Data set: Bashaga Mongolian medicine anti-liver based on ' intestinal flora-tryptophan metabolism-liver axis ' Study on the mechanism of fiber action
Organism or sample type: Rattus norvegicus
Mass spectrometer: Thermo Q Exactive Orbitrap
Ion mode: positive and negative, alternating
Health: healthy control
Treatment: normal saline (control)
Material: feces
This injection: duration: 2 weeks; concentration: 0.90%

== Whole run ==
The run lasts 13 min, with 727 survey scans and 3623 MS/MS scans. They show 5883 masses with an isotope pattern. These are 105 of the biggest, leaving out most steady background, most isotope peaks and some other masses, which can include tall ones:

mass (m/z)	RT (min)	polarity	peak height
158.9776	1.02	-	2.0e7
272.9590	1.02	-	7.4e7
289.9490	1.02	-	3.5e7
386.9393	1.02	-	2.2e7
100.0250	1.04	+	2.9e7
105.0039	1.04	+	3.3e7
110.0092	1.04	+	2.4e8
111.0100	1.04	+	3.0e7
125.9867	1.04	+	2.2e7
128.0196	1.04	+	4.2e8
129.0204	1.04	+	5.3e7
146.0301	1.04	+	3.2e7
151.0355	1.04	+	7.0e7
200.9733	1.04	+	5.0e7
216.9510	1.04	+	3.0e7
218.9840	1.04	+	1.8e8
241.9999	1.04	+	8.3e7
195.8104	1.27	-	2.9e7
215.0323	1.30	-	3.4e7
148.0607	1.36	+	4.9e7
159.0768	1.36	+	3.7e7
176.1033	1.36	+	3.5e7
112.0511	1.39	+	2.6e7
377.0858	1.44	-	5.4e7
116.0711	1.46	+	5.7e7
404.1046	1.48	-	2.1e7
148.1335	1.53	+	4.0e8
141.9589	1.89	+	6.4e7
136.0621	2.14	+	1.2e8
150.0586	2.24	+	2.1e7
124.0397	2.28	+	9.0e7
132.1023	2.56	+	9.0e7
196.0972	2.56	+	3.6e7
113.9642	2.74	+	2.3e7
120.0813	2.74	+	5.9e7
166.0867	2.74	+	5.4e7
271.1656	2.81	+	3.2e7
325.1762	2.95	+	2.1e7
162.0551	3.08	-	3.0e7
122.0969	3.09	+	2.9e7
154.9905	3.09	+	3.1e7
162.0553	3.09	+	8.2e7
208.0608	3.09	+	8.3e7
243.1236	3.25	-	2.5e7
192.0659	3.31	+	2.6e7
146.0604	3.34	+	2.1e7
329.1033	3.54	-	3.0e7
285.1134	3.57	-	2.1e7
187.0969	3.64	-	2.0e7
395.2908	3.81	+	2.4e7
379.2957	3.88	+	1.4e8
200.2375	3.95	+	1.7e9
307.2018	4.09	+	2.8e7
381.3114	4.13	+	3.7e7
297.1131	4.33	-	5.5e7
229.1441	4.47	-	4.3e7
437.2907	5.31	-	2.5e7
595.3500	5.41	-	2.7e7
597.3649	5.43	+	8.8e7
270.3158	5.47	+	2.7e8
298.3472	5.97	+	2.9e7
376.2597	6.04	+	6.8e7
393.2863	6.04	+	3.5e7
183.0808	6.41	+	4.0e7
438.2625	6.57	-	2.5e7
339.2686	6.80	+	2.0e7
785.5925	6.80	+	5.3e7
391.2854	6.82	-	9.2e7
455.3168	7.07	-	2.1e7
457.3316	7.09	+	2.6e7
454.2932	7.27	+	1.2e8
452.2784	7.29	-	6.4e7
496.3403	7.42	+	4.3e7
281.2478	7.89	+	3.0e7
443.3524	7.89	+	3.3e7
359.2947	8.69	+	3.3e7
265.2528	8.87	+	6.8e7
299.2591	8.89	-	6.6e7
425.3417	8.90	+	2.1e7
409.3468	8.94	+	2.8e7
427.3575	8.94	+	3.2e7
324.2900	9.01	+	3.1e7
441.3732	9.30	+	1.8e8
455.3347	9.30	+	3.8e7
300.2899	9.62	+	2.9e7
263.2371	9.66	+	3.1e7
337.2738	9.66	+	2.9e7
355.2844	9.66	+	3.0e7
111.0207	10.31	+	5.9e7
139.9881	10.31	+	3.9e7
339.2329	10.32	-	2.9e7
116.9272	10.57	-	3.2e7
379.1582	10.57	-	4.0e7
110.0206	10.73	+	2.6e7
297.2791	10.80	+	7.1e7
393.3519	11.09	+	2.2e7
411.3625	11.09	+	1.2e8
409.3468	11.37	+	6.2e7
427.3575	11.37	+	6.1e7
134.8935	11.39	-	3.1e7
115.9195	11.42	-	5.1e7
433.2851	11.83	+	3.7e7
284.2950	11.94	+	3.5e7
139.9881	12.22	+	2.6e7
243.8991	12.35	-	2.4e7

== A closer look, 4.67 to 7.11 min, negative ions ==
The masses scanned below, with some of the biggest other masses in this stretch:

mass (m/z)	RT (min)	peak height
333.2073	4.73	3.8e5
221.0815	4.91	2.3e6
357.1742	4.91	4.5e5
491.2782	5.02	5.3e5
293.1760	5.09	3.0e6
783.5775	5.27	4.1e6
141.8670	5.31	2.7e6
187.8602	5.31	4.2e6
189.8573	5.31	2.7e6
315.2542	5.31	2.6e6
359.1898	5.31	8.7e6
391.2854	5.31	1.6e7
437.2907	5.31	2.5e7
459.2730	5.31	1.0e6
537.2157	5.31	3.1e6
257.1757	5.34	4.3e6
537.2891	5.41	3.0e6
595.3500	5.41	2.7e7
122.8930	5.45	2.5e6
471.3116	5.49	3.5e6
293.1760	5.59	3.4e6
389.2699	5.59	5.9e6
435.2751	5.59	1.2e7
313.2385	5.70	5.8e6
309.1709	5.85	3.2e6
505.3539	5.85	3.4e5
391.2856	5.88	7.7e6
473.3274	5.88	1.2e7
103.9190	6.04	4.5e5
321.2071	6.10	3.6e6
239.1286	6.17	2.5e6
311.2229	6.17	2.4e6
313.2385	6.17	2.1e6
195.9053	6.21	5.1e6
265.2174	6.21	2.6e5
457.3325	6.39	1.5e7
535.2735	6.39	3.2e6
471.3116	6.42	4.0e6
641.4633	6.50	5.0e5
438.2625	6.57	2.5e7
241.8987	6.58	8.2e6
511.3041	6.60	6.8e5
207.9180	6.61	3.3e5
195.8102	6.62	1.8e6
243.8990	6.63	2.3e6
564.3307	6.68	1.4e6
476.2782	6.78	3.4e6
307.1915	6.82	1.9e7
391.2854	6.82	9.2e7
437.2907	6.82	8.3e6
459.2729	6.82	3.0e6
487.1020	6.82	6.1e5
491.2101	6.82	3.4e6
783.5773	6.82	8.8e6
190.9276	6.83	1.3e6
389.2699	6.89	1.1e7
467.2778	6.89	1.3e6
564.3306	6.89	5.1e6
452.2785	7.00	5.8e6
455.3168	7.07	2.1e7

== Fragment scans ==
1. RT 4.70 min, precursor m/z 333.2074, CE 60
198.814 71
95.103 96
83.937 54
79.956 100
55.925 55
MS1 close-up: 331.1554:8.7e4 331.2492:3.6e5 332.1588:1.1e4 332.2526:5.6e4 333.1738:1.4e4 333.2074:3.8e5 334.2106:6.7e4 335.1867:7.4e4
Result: Tentative composition C20H29O4-. Some main peaks are unassigned, so the spectrum may be mixed.

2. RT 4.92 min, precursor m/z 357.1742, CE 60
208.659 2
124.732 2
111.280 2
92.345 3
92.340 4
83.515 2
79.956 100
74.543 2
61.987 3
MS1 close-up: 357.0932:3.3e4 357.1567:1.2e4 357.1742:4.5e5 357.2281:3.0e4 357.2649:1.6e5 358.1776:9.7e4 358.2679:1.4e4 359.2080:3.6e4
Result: Tentative composition C18H29O5S-. This ion alone may not settle the call.

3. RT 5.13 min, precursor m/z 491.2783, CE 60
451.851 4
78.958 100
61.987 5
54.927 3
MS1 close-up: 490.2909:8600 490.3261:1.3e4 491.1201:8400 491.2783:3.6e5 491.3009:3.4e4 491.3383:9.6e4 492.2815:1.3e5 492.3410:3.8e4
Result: Tentative composition C24H44O8P-.

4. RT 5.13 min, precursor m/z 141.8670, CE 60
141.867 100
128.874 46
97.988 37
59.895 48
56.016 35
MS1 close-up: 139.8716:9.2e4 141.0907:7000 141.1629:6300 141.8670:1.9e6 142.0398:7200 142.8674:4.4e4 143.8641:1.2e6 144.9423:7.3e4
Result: Likely inorganic or metal-containing ion.

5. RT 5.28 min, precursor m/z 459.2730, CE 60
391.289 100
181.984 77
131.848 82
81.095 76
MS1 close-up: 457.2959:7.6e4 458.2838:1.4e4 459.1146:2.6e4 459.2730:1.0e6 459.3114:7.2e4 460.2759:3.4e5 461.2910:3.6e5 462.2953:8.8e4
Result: The ion is C25H40NaO6-. This ion alone may not settle the call.
Fragment ions: 391.289 C24H39O4- | 181.984 C5H3NaO6-•

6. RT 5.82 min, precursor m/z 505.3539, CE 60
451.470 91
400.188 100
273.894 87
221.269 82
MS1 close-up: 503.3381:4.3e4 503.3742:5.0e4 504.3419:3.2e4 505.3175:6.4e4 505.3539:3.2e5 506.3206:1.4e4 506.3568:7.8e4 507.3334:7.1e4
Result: Tentative composition C30H49O6-. Some main peaks are unassigned, so the spectrum may be mixed.

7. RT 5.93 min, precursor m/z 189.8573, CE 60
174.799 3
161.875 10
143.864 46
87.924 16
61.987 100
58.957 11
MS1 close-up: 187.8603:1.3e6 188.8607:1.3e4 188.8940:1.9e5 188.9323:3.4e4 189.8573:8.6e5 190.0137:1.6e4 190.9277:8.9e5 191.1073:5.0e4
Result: Likely inorganic or metal-containing ion.

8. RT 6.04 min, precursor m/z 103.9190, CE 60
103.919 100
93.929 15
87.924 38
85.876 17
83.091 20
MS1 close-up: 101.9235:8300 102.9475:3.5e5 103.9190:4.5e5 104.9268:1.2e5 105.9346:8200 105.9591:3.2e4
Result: Likely inorganic or metal-containing ion.

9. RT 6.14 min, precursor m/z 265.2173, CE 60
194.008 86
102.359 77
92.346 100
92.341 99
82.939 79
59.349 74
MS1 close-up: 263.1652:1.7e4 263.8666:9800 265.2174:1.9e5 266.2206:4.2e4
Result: Tentative composition C17H29O2-. This ion alone may not settle the call. Some main peaks are unassigned, so the spectrum may be mixed.

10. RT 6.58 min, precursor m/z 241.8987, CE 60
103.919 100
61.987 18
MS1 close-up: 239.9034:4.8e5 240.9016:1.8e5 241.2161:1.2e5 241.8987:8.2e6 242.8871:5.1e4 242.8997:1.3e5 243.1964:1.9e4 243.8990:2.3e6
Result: Likely inorganic or metal-containing ion.

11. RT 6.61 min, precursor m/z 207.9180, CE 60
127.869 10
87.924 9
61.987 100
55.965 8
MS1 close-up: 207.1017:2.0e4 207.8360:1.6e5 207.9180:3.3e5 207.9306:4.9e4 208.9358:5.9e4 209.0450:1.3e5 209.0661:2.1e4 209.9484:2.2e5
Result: Likely inorganic or metal-containing ion. This scan alone may not settle the call.

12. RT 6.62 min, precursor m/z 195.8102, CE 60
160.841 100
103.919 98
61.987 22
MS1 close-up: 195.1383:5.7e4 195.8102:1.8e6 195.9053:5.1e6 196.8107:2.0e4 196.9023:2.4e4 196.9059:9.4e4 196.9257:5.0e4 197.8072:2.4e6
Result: Likely inorganic or metal-containing ion. This scan alone may not settle the call. The spectrum may be mixed.

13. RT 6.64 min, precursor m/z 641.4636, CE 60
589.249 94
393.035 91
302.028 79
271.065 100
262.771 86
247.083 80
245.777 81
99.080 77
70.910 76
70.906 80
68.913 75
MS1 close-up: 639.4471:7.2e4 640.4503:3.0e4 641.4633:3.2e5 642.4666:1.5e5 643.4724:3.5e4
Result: Tentative composition C36H65O9-. Some main peaks are unassigned, so the spectrum may be mixed.

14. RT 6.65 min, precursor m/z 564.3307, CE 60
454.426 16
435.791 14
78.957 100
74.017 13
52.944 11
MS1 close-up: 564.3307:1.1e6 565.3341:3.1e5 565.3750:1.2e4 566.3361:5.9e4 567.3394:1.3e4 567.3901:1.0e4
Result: Tentative composition C27H51NO9P-. Some main peaks are unassigned, so the spectrum may be mixed.

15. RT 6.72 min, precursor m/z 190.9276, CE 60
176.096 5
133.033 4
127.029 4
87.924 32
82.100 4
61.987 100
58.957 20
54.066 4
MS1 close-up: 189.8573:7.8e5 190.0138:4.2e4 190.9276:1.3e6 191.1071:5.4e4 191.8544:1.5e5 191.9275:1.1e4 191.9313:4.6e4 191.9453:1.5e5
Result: Likely inorganic or metal-containing ion.

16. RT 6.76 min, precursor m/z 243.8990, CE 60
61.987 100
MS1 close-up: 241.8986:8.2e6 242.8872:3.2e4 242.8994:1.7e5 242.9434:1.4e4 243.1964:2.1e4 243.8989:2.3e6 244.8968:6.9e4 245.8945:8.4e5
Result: Likely inorganic or metal-containing ion. This scan alone may not settle the call.

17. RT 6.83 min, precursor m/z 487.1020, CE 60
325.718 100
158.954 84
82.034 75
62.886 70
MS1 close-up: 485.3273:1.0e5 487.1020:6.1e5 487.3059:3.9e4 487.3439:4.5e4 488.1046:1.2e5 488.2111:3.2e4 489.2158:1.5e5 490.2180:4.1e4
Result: Likely inorganic or metal-containing ion.

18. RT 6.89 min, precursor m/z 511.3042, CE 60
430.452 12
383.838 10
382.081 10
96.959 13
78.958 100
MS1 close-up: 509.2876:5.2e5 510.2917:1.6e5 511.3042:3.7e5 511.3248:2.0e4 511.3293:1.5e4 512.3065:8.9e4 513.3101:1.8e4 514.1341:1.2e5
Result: Tentative composition C24H48O9P-.

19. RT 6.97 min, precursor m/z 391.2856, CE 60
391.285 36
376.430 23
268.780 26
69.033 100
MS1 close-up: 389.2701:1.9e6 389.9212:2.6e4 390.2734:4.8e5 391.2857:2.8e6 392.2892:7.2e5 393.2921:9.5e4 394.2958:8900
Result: Tentative composition C24H39O4-.

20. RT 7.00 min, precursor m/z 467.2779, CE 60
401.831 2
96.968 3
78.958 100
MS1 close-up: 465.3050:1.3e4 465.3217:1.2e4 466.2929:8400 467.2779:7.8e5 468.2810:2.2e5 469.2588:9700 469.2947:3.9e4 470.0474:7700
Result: Tentative composition C22H44O8P-.

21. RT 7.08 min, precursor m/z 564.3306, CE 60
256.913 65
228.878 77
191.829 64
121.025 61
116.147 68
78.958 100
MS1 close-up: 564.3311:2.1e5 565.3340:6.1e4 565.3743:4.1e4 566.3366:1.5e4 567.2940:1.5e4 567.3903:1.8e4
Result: Tentative composition C27H51NO9P-. This scan alone may not settle the call. Some main peaks are unassigned, so the spectrum may be mixed.

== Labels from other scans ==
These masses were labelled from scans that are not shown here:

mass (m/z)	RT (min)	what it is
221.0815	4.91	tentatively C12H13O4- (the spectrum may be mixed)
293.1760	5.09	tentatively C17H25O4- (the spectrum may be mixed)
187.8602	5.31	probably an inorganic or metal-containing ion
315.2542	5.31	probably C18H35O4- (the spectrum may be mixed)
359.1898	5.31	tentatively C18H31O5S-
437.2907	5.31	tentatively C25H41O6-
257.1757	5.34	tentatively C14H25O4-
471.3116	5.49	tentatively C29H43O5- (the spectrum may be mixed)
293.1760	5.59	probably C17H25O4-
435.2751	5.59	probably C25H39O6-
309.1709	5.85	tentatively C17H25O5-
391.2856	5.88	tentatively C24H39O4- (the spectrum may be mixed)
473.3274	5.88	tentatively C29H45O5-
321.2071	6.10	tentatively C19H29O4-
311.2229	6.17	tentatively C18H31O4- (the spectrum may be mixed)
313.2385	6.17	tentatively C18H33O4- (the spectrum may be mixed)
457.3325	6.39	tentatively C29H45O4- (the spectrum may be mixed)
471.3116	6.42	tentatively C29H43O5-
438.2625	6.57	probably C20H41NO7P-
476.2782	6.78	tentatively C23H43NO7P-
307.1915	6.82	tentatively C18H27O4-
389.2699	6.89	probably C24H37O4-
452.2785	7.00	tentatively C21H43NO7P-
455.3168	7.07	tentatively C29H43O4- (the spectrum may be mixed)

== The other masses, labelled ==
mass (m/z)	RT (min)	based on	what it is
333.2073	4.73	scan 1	tentatively C20H29O4- (the spectrum may be mixed)
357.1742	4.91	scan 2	tentatively C18H29O5S-
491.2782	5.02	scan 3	tentatively C24H44O8P-
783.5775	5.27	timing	probably [2M-H]- of the molecule that gives 437.2907 (tentatively C24H40O4)
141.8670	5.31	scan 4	probably an inorganic or metal-containing ion
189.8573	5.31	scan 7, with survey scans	probably an isotope peak of 187.8602
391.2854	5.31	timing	probably [M-H]- of the molecule that gives 437.2907 (tentatively C24H40O4)
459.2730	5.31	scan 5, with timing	probably [M-H+HCOONa]- of the molecule that gives 437.2907 (tentatively C24H40O4)
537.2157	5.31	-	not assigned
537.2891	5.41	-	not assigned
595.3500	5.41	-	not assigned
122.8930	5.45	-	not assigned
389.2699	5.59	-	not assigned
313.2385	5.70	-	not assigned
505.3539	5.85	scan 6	tentatively C30H49O6- (the spectrum may be mixed)
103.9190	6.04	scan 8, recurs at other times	probably an inorganic or metal-containing ion (perhaps background, or a peak's tail)
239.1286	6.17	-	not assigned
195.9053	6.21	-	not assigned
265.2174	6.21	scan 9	tentatively C17H29O2- (the spectrum may be mixed)
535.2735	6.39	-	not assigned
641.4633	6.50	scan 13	tentatively C36H65O9- (the spectrum may be mixed)
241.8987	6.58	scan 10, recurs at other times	probably an inorganic or metal-containing ion (perhaps background, or a peak's tail)
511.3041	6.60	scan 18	tentatively C24H48O9P-
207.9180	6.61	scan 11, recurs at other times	probably an inorganic or metal-containing ion (perhaps background, or a peak's tail)
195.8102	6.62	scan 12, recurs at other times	probably an inorganic or metal-containing ion (perhaps background, or a peak's tail)
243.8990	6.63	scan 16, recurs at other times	probably an inorganic or metal-containing ion (perhaps background, or a peak's tail)
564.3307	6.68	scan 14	tentatively C27H51NO9P- (the spectrum may be mixed)
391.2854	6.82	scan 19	tentatively C24H39O4-, which with 437.2907, 459.2729 and 783.5773 fits [M-H]- of C24H40O4
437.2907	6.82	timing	probably [M+HCOO]- of the molecule that gives 391.2854 (tentatively C24H40O4)
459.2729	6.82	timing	probably [M-H+HCOONa]- of the molecule that gives 391.2854 (tentatively C24H40O4)
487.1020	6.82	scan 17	probably an inorganic or metal-containing ion
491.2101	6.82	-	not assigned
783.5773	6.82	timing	probably [2M-H]- of the molecule that gives 391.2854 (tentatively C24H40O4)
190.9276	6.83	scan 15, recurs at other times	probably an inorganic or metal-containing ion (perhaps background, or a peak's tail)
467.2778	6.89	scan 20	tentatively C22H44O8P-
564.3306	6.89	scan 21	tentatively C27H51NO9P- (the spectrum may be mixed)

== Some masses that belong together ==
- At 5.31 min, 4 masses probably come from one molecule, C24H40O4: 437.2907 [M+HCOO]-, 391.2854 [M-H]-, 459.2730 [M-H+HCOONa]- and 783.5775 [2M-H]-.
- At 6.82 min, 4 masses probably come from one molecule, C24H40O4: 391.2854 [M-H]-, 437.2907 [M+HCOO]-, 459.2729 [M-H+HCOONa]- and 783.5773 [2M-H]-.